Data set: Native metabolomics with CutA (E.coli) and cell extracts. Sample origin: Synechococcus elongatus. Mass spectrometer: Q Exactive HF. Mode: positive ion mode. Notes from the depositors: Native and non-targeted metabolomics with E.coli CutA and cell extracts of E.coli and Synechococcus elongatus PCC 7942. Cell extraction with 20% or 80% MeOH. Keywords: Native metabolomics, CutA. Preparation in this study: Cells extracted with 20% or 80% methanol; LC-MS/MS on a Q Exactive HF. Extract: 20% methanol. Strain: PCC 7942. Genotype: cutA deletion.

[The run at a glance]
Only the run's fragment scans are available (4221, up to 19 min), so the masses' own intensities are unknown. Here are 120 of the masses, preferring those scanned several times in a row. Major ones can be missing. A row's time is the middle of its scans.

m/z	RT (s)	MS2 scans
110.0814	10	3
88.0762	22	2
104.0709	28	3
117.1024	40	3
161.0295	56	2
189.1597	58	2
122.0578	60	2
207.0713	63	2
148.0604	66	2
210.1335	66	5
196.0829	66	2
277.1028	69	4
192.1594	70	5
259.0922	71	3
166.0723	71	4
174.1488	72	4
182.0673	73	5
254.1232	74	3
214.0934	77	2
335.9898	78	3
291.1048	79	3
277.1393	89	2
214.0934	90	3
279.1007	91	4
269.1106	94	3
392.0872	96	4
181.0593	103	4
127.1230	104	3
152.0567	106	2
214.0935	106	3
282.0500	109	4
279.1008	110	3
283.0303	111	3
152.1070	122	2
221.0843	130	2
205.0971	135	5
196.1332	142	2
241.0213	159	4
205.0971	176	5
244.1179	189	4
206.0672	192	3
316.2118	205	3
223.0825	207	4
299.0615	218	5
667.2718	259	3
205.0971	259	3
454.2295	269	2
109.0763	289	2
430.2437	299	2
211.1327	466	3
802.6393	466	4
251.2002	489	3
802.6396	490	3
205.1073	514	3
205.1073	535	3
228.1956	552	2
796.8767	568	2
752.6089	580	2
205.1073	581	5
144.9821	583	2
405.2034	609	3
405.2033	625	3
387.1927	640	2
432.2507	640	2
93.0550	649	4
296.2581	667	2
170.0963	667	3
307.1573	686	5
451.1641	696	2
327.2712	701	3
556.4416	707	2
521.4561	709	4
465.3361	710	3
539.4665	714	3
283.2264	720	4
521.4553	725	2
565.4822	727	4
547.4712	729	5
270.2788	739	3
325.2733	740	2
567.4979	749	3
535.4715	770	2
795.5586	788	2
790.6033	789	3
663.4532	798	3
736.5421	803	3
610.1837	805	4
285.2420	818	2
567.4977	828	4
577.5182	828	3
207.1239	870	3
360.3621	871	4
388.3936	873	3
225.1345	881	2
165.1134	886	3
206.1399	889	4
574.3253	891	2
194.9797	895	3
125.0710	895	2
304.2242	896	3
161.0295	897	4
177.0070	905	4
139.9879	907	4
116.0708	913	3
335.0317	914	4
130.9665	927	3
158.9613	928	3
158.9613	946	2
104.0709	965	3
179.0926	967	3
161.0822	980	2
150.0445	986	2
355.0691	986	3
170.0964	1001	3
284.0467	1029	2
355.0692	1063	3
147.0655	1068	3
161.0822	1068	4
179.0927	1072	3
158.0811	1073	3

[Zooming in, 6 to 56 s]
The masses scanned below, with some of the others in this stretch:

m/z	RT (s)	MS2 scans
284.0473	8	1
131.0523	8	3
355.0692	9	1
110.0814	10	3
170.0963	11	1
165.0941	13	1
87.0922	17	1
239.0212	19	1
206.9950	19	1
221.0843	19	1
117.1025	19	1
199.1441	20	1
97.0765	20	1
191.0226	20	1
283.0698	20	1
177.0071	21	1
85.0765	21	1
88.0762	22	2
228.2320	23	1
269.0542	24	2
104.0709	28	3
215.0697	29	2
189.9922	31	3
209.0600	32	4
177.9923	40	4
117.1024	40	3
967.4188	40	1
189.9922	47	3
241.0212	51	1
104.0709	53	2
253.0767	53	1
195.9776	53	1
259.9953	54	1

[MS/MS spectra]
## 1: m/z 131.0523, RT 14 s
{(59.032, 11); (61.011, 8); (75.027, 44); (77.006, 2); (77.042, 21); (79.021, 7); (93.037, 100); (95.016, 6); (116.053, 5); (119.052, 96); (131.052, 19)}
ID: Ion formula probably C6H11OS+.
Assigned peaks: m/z 61.011 C2H5S+ (C4H6O lost) | m/z 75.027 C3H7S+ (C3H4O lost) | m/z 77.042 C3H9S+ (C3H2O lost) | m/z 79.021 C2H7OS+ (C4H4 lost) | m/z 93.037 C3H9OS+ (C3H2 lost) | m/z 131.052 precursor

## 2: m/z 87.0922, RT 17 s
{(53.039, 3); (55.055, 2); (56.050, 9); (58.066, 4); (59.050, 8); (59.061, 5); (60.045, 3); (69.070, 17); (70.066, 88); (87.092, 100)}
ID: Ion C4H11N2+, likely [M+H]+ of C4H10N2; structure open.
Assigned peaks: m/z 56.050 C3H6N+ (CH5N lost) | m/z 58.066 C3H8N+ (CH3N lost) | m/z 59.061 C2H7N2+ (C2H4 lost) | m/z 70.066 C4H8N+ (NH3 lost) | m/z 87.092 precursor

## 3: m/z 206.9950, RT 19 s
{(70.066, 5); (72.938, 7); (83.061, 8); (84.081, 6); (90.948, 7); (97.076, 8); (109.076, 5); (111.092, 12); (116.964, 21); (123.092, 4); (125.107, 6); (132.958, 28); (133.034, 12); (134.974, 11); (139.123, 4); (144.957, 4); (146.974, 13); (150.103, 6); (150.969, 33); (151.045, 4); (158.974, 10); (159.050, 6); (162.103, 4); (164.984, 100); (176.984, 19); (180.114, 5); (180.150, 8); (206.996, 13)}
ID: Reads as inorganic or metal-containing ion.

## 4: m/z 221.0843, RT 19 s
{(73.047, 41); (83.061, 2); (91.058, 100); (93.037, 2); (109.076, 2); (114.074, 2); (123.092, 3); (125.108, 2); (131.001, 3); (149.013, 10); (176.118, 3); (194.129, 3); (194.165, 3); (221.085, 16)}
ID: Reads as metal adduct ion.

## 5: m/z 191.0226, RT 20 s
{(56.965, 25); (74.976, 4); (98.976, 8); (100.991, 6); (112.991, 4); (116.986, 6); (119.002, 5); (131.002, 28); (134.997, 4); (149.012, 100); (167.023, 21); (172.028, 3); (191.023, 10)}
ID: Reads as calcium adduct ion (CaC5H11O5+).

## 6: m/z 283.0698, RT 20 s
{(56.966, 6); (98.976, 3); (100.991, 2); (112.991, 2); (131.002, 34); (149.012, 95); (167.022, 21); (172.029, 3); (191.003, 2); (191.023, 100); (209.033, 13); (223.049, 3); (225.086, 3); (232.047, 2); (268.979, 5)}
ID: Reads as metal adduct ion.

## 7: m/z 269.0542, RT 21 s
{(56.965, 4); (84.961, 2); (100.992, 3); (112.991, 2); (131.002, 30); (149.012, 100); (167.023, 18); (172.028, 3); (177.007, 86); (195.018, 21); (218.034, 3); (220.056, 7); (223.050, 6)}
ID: Reads as metal adduct ion.

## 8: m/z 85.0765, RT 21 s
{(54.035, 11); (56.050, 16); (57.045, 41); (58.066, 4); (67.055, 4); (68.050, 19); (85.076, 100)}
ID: Mass differences fit NH3 to 68.050, C2H4 to 57.045, CH5N to 54.035. Fragments with one fitting formula: 68.050 C4H6N+. Formula: undetermined. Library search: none.

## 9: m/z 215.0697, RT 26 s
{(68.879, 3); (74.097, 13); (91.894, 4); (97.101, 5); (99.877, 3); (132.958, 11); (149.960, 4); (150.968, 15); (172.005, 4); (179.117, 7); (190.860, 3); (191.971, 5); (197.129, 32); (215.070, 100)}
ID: Fragments with one fitting formula: 74.097 C4H12N+. Formula: undetermined. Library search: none.

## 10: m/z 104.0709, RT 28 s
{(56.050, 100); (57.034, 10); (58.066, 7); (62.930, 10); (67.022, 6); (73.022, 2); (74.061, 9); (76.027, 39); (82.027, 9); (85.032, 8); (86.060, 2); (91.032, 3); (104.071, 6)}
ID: Ion formula probably C4H10NO2+.
Assigned peaks: m/z 56.050 C3H6N+ (CH4O2 lost) | m/z 57.034 C3H5O+ (CH5NO lost) | m/z 58.066 C3H8N+ (CH2O2 lost) | m/z 74.061 C3H8NO+ (CH2O lost) | m/z 104.071 precursor

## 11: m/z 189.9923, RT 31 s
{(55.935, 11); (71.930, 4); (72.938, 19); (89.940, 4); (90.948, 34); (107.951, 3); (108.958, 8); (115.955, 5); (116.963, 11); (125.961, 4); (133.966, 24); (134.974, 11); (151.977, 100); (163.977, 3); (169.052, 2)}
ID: Reads as inorganic or metal-containing ion.

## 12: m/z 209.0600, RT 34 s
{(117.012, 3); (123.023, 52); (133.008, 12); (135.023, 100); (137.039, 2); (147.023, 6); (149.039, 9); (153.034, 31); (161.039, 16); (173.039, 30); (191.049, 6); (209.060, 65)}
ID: Mass differences fit 2 H2O to 173.039. Tentative formulas, best first: C14H9O2+ 0.89. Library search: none.

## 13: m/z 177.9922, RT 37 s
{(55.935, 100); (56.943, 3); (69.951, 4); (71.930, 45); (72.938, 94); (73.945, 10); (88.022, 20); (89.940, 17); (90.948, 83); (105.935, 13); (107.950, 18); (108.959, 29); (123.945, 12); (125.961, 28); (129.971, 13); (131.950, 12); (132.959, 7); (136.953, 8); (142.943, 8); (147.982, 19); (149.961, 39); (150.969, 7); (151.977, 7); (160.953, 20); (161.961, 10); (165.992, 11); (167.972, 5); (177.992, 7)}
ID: Reads as inorganic or metal-containing ion.

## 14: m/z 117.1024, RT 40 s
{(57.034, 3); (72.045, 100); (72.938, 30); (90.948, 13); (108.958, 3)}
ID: Ion C5H13N2O+, likely [M+H]+ of C5H12N2O; structure open.
Candidates for C5H12N2O [M+H]+, with the chance of each: Tetramethylurea, CN(C)C(=O)N(C)C 25% | N-monoacetylalkane-alpha,omega-diamine, CC(=O)NCCCN 3% | not listed 72%
Assigned peaks: m/z 72.045 C3H6NO+ (C2H7N lost)

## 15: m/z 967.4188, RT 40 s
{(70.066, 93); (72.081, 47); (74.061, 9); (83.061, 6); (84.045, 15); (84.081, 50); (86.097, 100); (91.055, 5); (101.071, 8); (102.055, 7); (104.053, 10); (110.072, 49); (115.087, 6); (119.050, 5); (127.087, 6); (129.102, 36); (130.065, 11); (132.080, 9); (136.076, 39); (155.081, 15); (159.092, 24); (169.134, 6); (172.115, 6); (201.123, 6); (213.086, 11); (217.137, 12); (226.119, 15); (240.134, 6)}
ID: Fragments with one fitting formula: 169.134 C9H17N2O+, 159.092 C10H11N2+, 155.081 C7H11N2O2+, 136.076 C8H10NO+, 130.065 C9H8N+, 129.102 C6H13N2O+, 127.087 C6H11N2O+, 115.087 C5H11N2O+, 110.072 C5H8N3+, 102.055 C4H8NO2+, 101.071 C4H9N2O+, 91.055 C7H7+, 86.097 C5H12N+, 84.081 C5H10N+, 84.045 C4H6NO+, 83.061 C4H7N2+, 74.061 C3H8NO+, 72.081 C4H10N+, 70.066 C4H8N+. Formula: undetermined. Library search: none.

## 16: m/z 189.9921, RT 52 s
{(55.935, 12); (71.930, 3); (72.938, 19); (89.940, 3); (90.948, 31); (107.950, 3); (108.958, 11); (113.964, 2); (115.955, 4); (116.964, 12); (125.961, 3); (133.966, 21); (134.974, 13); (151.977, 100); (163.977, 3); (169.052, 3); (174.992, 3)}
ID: Reads as inorganic or metal-containing ion.

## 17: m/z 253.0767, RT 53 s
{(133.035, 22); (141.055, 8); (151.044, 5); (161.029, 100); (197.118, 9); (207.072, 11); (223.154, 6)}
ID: Mass differences fit CH2O2 to 207.072. Formula: undetermined. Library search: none.

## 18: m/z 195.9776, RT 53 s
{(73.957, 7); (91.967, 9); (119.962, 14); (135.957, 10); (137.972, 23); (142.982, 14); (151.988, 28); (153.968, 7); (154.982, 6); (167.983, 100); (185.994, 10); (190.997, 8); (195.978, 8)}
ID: Reads as inorganic or metal-containing ion.

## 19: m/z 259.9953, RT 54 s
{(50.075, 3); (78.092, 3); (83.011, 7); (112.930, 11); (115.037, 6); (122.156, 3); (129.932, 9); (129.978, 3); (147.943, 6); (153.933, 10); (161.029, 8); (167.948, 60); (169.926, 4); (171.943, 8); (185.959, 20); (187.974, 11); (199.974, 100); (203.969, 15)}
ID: Reads as inorganic or metal-containing ion.

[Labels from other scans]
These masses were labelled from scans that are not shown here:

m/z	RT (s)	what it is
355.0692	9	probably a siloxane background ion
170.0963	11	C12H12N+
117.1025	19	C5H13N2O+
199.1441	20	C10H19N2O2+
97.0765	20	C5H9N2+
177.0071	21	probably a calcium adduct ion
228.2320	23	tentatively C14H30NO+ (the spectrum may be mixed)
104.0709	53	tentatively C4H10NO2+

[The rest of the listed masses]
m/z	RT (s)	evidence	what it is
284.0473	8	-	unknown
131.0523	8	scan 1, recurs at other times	tentatively C6H11OS+ (perhaps background, or a peak's tail)
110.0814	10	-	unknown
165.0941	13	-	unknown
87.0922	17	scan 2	probably C4H10N2 [M+H]+
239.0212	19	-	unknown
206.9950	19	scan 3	probably an inorganic or metal-containing ion
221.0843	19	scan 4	probably a metal adduct ion
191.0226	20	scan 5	probably a calcium adduct ion
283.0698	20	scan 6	probably a metal adduct ion
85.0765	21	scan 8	unknown
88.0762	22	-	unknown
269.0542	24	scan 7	probably a metal adduct ion
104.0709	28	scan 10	tentatively C4H10NO2+
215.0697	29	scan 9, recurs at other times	unknown (perhaps background, or a peak's tail)
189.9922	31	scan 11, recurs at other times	probably an inorganic or metal-containing ion (perhaps background, or a peak's tail)
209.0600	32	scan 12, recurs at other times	unknown (perhaps background, or a peak's tail)
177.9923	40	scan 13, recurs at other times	probably an inorganic or metal-containing ion (perhaps background, or a peak's tail)
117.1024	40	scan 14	probably C5H12N2O [M+H]+
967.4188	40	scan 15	unknown
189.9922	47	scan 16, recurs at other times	probably an inorganic or metal-containing ion (perhaps background, or a peak's tail)
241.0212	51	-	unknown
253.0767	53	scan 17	unknown
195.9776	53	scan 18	probably an inorganic or metal-containing ion
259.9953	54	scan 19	probably an inorganic or metal-containing ion